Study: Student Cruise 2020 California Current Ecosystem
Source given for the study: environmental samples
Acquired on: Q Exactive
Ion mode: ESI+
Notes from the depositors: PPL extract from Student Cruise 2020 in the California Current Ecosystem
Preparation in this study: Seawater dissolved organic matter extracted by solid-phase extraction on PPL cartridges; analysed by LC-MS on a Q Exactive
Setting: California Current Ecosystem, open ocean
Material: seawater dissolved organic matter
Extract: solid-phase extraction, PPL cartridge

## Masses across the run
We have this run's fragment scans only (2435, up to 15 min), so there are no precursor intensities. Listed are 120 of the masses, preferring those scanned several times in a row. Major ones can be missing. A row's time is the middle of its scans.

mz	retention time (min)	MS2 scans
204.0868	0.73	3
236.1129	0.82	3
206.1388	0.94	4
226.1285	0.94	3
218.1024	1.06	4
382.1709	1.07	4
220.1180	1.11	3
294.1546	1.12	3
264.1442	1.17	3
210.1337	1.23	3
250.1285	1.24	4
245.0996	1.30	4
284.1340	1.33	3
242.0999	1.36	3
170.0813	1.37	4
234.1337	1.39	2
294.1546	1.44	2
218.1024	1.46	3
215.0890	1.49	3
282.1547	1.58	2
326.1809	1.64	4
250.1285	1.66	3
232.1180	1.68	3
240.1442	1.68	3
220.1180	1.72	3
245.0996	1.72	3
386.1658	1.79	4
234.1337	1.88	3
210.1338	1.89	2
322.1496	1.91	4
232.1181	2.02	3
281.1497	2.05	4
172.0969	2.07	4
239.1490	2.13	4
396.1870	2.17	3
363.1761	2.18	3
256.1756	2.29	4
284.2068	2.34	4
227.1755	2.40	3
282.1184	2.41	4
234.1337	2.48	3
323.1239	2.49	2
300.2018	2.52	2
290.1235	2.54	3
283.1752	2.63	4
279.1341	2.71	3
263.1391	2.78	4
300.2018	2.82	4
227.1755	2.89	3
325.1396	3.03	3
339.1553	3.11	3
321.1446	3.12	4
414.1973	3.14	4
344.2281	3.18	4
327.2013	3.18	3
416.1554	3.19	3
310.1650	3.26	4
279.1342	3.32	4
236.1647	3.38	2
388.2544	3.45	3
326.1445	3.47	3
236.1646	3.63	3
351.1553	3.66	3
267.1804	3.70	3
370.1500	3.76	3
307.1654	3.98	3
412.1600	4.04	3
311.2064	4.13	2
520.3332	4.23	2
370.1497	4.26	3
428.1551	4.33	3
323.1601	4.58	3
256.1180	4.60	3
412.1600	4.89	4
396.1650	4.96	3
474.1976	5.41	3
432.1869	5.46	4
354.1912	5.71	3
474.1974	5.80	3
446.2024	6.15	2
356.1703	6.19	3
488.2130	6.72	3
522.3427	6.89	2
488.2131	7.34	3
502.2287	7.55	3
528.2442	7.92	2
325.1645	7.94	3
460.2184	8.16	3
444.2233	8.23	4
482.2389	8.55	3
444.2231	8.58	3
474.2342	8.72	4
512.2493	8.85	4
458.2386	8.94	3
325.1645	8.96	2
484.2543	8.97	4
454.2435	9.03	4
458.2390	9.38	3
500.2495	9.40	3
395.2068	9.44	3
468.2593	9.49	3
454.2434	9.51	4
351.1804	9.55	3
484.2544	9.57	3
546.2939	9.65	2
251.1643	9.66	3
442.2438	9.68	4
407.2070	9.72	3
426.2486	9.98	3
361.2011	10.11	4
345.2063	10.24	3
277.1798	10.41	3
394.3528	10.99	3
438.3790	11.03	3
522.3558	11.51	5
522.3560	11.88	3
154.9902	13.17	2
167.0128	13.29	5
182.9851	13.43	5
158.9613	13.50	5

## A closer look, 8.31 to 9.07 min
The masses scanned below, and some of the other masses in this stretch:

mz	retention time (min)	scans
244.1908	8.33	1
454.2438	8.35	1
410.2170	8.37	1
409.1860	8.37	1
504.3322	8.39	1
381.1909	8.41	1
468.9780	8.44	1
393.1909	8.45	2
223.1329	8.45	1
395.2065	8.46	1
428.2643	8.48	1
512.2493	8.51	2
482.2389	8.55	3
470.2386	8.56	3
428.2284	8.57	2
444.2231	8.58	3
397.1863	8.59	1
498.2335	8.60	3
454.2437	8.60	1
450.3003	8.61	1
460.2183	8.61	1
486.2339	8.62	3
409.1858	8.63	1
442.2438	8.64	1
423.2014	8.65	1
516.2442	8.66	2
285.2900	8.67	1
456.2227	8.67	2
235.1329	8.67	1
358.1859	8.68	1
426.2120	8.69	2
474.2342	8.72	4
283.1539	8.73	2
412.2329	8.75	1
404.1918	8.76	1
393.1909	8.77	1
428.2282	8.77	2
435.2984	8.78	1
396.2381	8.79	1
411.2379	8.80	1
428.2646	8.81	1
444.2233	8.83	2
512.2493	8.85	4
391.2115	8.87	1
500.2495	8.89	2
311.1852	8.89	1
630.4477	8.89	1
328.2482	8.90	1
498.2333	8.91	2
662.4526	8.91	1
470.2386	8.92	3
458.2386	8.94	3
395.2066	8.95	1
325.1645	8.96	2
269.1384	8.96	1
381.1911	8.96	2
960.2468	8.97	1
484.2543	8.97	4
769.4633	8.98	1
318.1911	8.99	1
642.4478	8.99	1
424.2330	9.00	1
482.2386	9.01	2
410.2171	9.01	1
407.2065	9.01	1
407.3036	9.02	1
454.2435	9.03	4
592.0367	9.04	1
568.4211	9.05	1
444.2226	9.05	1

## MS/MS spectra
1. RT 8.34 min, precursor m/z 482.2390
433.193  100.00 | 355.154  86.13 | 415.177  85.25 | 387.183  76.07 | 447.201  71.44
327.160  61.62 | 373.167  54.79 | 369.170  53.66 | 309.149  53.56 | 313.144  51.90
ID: Ion formula C24H36NO9+; adduct and structure open.

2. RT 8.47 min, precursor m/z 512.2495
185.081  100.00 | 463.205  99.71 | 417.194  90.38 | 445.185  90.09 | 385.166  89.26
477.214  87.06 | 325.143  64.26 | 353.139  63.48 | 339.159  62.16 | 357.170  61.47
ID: Ion formula C25H38NO10+; adduct and structure open. This scan alone may not settle the call.

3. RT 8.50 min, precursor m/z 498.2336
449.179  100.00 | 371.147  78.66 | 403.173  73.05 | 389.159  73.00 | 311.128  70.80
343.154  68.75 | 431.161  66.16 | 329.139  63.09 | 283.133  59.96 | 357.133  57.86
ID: Tentative composition C24H36NO10+. This scan alone may not settle the call.

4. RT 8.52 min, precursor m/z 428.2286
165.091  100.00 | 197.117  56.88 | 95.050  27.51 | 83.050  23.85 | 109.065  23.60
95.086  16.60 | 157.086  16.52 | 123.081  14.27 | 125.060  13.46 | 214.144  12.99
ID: Likely formula C21H30O8 ([M+NH4]+, ion C21H34NO8+). This scan alone may not settle the call. Confidence 0.90.
Peak assignments:
214.144 = C11H20NO3+
197.117 = C11H17O3+
165.091 = C10H13O2+
157.086 = C8H13O3+
125.060 = C7H9O2+
123.081 = C8H11O+
109.065 = C7H9O+
95.086 = C7H11+
95.050 = C6H7O+
83.050 = C5H7O+

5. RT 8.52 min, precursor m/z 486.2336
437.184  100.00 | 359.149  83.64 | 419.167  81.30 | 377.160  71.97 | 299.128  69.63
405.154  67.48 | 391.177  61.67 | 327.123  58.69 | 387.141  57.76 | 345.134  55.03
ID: Likely formula C23H32O10 ([M+NH4]+, ion C23H36NO10+).

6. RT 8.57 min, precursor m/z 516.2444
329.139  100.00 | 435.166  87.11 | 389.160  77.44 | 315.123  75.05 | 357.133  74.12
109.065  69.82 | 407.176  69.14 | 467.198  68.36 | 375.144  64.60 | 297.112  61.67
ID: Tentative composition C24H38NO11+. This ion alone may not settle the call. Confidence 0.75.
Peak assignments:
435.166 = C22H27O9+
389.160 = C21H25O7+
109.065 = C7H9O+

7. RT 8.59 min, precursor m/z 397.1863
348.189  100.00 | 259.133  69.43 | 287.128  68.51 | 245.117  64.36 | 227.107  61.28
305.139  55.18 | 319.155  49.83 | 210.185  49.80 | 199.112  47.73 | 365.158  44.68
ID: Likely formula C20H28O8 ([M+H]+, ion C20H29O8+). Confidence 0.95.
Peak assignments:
319.155 = C18H23O5+ (loss of C2H6O3)
305.139 = C17H21O5+ (loss of C3H8O3)
287.128 = C17H19O4+
259.133 = C16H19O3+ (loss of C4H10O5)
245.117 = C15H17O3+ (loss of C5H12O5)
199.112 = C14H15O+ (loss of C6H14O7)

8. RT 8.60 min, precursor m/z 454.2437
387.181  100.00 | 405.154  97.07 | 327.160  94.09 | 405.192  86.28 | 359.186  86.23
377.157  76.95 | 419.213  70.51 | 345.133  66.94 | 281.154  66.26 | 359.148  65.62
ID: Likely formula C23H32O8 ([M+NH4]+, ion C23H36NO8+).

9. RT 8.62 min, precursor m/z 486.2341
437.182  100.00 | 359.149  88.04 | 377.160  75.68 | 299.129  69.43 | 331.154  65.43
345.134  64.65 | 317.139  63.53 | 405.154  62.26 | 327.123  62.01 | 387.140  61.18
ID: Likely formula C23H32O10 ([M+NH4]+, ion C23H36NO10+).

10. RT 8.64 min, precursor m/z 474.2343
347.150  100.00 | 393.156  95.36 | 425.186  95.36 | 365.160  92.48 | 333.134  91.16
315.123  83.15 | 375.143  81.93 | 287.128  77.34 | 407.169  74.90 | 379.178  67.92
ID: Tentative composition C22H36NO10+.

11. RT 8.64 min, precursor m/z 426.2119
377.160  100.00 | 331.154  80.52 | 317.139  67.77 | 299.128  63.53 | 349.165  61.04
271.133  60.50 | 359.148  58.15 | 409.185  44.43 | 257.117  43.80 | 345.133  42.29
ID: Likely formula C21H28O8 ([M+NH4]+, ion C21H32NO8+). Confidence 0.98.
Peak assignments:
349.165 = C19H25O6+ (loss of C2H7NO2)
317.139 = C18H21O5+
299.128 = C18H19O4+

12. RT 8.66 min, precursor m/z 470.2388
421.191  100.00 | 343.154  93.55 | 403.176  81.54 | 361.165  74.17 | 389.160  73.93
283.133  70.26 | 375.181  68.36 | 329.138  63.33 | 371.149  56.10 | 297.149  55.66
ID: Likely formula C23H32O9 ([M+NH4]+, ion C23H36NO9+).

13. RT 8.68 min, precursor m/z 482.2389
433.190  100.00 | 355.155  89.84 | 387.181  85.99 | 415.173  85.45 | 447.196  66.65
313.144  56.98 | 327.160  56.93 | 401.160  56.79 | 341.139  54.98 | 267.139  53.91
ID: Likely formula C24H32O9 ([M+NH4]+, ion C24H36NO9+).

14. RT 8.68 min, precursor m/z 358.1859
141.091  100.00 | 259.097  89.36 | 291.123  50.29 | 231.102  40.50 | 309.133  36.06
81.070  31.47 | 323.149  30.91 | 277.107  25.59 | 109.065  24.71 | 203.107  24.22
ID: Likely formula C17H24O7 ([M+NH4]+, ion C17H28NO7+). Confidence 0.91.
Peak assignments:
309.133 = C16H21O6+
291.123 = C16H19O5+
277.107 = C15H17O5+
259.097 = C15H15O4+
231.102 = C14H15O3+
141.091 = C8H13O2+
109.065 = C7H9O+
81.070 = C6H9+

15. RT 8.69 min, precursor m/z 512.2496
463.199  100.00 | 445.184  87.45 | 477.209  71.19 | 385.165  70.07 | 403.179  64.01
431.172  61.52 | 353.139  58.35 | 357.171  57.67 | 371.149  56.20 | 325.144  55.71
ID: Tentative composition C25H38NO10+.

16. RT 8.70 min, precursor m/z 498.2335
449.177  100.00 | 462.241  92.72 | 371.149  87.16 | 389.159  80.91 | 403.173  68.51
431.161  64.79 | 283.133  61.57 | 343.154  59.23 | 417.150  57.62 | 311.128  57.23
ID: Tentative composition C24H36NO10+. This scan alone may not settle the call.

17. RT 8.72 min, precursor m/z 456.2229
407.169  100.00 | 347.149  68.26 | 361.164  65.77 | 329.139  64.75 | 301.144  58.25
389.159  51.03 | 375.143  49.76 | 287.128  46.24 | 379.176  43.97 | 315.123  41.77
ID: Likely formula C22H30O9 ([M+NH4]+, ion C22H34NO9+).

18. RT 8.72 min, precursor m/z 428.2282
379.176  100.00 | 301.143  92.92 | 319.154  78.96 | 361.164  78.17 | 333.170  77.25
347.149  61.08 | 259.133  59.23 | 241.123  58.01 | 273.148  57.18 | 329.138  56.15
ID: Likely formula C21H30O8 ([M+NH4]+, ion C21H34NO8+).

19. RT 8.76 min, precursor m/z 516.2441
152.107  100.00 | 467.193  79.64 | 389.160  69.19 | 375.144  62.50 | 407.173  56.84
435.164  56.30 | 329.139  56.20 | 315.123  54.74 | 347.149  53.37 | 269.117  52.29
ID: Tentative composition C24H38NO11+. This ion alone may not settle the call. Confidence 0.83.
Peak assignments:
467.193 = C23H31O10+
389.160 = C21H25O7+
269.117 = C17H17O3+
152.107 = C9H14NO+

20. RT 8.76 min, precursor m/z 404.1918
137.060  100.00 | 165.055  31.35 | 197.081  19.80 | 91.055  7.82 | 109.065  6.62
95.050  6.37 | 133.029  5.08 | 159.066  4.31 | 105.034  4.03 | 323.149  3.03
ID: Tentative composition C18H30NO9+. Confidence 0.56.
Peak assignments:
197.081 = C10H13O4+
165.055 = C9H9O3+
159.066 = C7H11O4+
137.060 = C8H9O2+
133.029 = C8H5O2+
109.065 = C7H9O+
105.034 = C7H5O+
95.050 = C6H7O+
91.055 = C7H7+

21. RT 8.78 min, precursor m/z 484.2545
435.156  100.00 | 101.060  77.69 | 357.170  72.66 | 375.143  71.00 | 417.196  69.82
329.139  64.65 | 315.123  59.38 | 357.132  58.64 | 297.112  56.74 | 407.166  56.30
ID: Ion formula C24H38NO9+; adduct and structure open. This scan alone may not settle the call. Some main peaks are unassigned, so the spectrum may be mixed.

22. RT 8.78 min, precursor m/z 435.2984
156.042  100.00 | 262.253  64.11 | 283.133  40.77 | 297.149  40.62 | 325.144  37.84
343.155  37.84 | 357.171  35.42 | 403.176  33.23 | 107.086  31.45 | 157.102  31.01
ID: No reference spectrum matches. Formula: undetermined. Low-mass fragments fit 157.102 C12H13+, 107.086 C8H11+.

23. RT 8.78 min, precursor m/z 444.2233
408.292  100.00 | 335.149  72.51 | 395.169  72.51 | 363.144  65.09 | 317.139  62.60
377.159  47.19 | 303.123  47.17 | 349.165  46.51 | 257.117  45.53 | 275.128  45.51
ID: Likely formula C21H30O9 ([M+NH4]+, ion C21H34NO9+).

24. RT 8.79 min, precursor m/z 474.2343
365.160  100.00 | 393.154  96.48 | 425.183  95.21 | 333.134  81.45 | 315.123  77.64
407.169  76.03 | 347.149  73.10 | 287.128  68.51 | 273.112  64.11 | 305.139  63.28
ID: Tentative composition C22H36NO10+. Confidence 0.69.
Peak assignments:
425.183 = C21H29O9+
365.160 = C19H25O7+
347.149 = C19H23O6+

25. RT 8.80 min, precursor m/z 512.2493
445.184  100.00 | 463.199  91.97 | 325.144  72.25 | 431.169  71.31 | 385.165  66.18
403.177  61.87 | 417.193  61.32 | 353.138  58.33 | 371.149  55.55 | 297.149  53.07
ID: Ion formula C25H38NO10+; adduct and structure open. Confidence 0.97.
Peak assignments:
417.193 = C23H29O7+
403.177 = C22H27O7+
385.165 = C22H25O6+

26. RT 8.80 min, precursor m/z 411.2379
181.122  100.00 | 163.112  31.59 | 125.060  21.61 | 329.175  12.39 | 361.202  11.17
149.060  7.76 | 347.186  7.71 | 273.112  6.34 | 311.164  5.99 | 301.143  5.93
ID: Likely formula C22H34O7 ([M+H]+, ion C22H35O7+). Confidence 0.90.
Peak assignments:
361.202 = C21H29O5+
347.186 = C20H27O5+
181.122 = C11H17O2+
163.112 = C11H15O+
149.060 = C9H9O2+
125.060 = C7H9O2+

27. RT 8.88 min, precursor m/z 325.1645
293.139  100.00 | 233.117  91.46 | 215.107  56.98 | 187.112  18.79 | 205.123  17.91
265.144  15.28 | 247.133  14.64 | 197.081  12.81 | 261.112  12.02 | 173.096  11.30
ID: Likely formula C17H24O6 ([M+H]+, ion C17H25O6+). Confidence 0.88.
Peak assignments:
293.139 = C16H21O5+ (loss of CH4O)
265.144 = C15H21O4+ (loss of C2H4O2)
261.112 = C15H17O4+
247.133 = C15H19O3+ (loss of C2H6O3)
233.117 = C14H17O3+ (loss of C3H8O3)
215.107 = C14H15O2+
205.123 = C13H17O2+ (loss of C4H8O4)
197.081 = C10H13O4+ (loss of C7H12O2)
187.112 = C13H15O+ (loss of C4H10O5)
173.096 = C12H13O+ (loss of C5H12O5)

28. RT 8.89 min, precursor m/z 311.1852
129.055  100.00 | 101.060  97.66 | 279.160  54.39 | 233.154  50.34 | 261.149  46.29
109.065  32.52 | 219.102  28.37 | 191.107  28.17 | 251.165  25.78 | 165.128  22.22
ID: Likely formula C17H26O5 ([M+H]+, ion C17H27O5+). Confidence 0.80.
Peak assignments:
279.160 = C16H23O4+ (loss of CH4O)
261.149 = C16H21O3+
251.165 = C15H23O3+ (loss of C2H4O2)
233.154 = C15H21O2+ (loss of C2H6O3)
191.107 = C12H15O2+ (loss of C5H12O3)
165.128 = C11H17O+ (loss of C6H10O4)
129.055 = C6H9O3+ (loss of C11H18O2)
109.065 = C7H9O+
101.060 = C5H9O2+

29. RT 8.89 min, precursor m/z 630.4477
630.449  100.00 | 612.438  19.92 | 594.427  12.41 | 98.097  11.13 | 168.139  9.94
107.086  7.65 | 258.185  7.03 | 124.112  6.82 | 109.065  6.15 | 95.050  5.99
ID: Tentative composition C36H60N3O6+. Confidence 0.54.
Peak assignments:
630.449 = precursor
612.438 = C36H58N3O5+ (loss of H2O)
594.427 = C36H56N3O4+ (loss of 2 H2O)
168.139 = C10H18NO+
124.112 = C8H14N+
109.065 = C7H9O+
107.086 = C8H11+
98.097 = C6H12N+
95.050 = C6H7O+
Ranked candidates for C36H59N3O6 [M+H]+:
CCC1C=CCCC2(CC3CCC4C(C(=O)OCCCCCCCCCCCCCC(=O)[O-])C5(CCCC(C)O5)NC(=[N+]34)N2)O1: 7%
C=C1CC2(CCC(C3CCC4CCC(O)CC4(O)C3)C2)C2OC2(CO)CCC2C1CC2(CO)C1CCC(C(O)NC(=N)NC)C1 (in silico): 3%
other: 90%

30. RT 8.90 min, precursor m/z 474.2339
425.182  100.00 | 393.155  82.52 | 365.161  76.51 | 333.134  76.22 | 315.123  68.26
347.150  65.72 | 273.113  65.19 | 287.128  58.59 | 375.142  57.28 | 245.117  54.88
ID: Tentative composition C22H36NO10+. Confidence 0.69.
Peak assignments:
425.182 = C21H29O9+
393.155 = C20H25O8+
365.161 = C19H25O7+
347.150 = C19H23O6+
245.117 = C15H17O3+

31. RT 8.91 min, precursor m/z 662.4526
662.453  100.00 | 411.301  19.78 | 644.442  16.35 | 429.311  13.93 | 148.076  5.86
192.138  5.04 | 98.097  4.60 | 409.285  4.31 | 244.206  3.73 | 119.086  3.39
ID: Tentative composition C40H60N3O5+. Confidence 0.81.
Peak assignments:
662.453 = precursor
409.285 = C23H39NO5+•
244.206 = C17H26N+
192.138 = C12H18NO+
148.076 = C9H10NO+
119.086 = C9H11+
98.097 = C6H12N+

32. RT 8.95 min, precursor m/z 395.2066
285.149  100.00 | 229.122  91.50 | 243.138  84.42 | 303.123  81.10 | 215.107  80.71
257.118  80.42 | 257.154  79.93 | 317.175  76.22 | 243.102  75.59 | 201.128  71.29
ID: Likely formula C21H30O7 ([M+H]+, ion C21H31O7+). Confidence 0.83.
Peak assignments:
317.175 = C19H25O4+ (loss of C2H6O3)
285.149 = C18H21O3+
257.154 = C17H21O2+ (loss of C4H10O5)
243.138 = C16H19O2+ (loss of C5H12O5)
229.122 = C15H17O2+ (loss of C6H14O5)
215.107 = C14H15O2+ (loss of C7H16O5)
201.128 = C14H17O+ (loss of C7H14O6)

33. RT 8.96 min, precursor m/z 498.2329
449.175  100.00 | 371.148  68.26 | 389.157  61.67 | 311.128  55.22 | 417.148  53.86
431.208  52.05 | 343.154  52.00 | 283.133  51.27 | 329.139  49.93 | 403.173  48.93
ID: Tentative composition C24H36NO10+.

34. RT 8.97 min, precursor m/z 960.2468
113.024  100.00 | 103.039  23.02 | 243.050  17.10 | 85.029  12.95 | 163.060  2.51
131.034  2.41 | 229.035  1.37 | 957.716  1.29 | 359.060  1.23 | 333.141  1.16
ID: Tentative composition C36H50NO29+. Confidence 0.64.
Peak assignments:
243.050 = C10H11O7+
113.024 = C5H5O3+
103.039 = C4H7O3+
85.029 = C4H5O2+

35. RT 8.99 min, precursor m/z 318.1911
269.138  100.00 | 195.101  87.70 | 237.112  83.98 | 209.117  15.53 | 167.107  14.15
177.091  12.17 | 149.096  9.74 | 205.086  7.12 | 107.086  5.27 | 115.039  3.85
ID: Likely formula C15H24O6 ([M+NH4]+, ion C15H28NO6+).

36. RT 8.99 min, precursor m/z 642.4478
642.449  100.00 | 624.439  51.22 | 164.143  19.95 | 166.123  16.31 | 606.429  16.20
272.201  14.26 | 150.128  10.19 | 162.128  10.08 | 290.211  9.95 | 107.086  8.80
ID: Tentative composition C37H60N3O6+. Confidence 0.54.
Peak assignments:
642.449 = precursor
624.439 = C37H58N3O5+ (loss of H2O)
606.429 = C37H56N3O4+ (loss of 2 H2O)
272.201 = C18H26NO+
166.123 = C10H16NO+
164.143 = C11H18N+
162.128 = C11H16N+
150.128 = C10H16N+
107.086 = C8H11+

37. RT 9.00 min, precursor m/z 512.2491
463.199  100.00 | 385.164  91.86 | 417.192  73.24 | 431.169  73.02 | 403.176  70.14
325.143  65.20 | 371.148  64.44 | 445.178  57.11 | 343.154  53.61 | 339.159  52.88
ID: Tentative composition C25H38NO10+.

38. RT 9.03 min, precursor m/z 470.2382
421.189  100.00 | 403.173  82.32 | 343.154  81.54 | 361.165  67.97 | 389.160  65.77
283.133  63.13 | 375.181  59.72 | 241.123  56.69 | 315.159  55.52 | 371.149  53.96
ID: Ion formula C23H36NO9+; adduct and structure open.

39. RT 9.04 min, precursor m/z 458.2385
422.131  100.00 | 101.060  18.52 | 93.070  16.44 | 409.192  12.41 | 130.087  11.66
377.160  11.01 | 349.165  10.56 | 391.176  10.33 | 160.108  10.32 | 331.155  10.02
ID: Tentative composition C22H36NO9+.

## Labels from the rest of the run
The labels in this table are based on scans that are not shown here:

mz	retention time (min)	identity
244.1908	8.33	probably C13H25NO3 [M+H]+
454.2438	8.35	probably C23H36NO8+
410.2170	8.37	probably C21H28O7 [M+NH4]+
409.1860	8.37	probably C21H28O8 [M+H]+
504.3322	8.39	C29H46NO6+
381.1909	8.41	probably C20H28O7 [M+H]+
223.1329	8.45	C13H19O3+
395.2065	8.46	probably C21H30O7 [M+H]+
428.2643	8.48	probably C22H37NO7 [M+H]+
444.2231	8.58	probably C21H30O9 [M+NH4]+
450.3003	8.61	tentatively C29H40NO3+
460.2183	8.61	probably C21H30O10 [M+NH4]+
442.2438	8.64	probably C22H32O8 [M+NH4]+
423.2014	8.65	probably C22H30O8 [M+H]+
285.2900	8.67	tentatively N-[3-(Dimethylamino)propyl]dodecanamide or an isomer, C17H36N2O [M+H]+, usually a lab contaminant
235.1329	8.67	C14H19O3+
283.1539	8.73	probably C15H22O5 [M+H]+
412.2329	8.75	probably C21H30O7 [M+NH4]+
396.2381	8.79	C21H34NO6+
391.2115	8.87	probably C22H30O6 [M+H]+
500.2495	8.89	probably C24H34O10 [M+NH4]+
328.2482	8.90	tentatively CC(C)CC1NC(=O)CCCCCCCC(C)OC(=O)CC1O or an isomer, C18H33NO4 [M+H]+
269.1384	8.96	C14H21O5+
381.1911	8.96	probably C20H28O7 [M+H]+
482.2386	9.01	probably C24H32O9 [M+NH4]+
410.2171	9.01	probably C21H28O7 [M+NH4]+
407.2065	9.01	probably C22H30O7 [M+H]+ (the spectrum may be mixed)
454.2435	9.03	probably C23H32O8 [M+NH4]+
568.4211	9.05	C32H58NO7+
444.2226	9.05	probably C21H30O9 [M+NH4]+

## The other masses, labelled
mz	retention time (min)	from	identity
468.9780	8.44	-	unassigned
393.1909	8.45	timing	probably [M+H]+ of the molecule that gives 410.2170 (C21H28O7)
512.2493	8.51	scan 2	probably C25H38NO10+
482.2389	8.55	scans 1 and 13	probably C24H32O9 [M+NH4]+
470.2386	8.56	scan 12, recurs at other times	probably C23H32O9 [M+NH4]+ (perhaps background, or a peak's tail)
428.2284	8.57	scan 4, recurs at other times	probably C21H30O8 [M+NH4]+ (perhaps background, or a peak's tail)
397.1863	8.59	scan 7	probably C20H28O8 [M+H]+
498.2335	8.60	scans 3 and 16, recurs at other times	tentatively C24H36NO10+ (perhaps background, or a peak's tail)
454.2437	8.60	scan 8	probably C23H32O8 [M+NH4]+
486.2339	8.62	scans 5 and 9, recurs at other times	probably C23H32O10 [M+NH4]+ (perhaps background, or a peak's tail)
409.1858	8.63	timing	probably [M+H-H2O]+ of the molecule that gives 444.2231 (C21H30O9)
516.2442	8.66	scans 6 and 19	tentatively C24H38NO11+
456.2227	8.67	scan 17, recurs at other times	probably C22H30O9 [M+NH4]+ (perhaps background, or a peak's tail)
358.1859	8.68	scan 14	probably C17H24O7 [M+NH4]+
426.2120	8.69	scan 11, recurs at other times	probably C21H28O8 [M+NH4]+ (perhaps background, or a peak's tail)
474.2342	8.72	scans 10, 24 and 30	tentatively C22H36NO10+
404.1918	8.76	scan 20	tentatively C18H30NO9+
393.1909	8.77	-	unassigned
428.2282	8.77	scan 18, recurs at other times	probably C21H30O8 [M+NH4]+ (perhaps background, or a peak's tail)
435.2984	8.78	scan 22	unassigned
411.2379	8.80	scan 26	probably C22H34O7 [M+H]+
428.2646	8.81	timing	probably [M+NH4]+ of the molecule that gives 411.2379 (C22H34O7)
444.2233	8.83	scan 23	probably C21H30O9 [M+NH4]+
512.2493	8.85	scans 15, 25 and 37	tentatively C25H38NO10+
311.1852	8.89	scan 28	probably C17H26O5 [M+H]+
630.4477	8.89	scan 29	tentatively C36H60N3O6+
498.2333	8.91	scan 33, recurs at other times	tentatively C24H36NO10+ (perhaps background, or a peak's tail)
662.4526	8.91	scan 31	tentatively C40H60N3O5+
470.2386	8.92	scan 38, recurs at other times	probably C23H36NO9+ (perhaps background, or a peak's tail)
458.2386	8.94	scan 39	tentatively C22H36NO9+
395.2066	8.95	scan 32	probably C21H30O7 [M+H]+
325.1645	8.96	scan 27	probably C17H24O6 [M+H]+
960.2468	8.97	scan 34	tentatively C36H50NO29+
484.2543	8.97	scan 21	probably C24H38NO9+ (the spectrum may be mixed)
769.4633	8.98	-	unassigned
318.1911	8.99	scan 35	probably C15H24O6 [M+NH4]+
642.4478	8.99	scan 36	tentatively C37H60N3O6+
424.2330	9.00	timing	probably [M+NH4]+ of the molecule that gives 407.2065 (C22H30O7)
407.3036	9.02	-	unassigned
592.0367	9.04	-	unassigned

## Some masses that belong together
- At 8.37 min, 2 masses probably come from one molecule, C21H28O7: 410.2170 [M+NH4]+ and 393.1909 [M+H]+.
- At 8.58 min, 2 masses probably come from one molecule, C21H30O9: 444.2231 [M+NH4]+ and 409.1858 [M+H-H2O]+.
- At 8.80 min, 2 masses probably come from one molecule, C22H34O7: 411.2379 [M+H]+ and 428.2646 [M+NH4]+.
- At 9.01 min, 2 masses probably come from one molecule, C22H30O7: 407.2065 [M+H]+ and 424.2330 [M+NH4]+.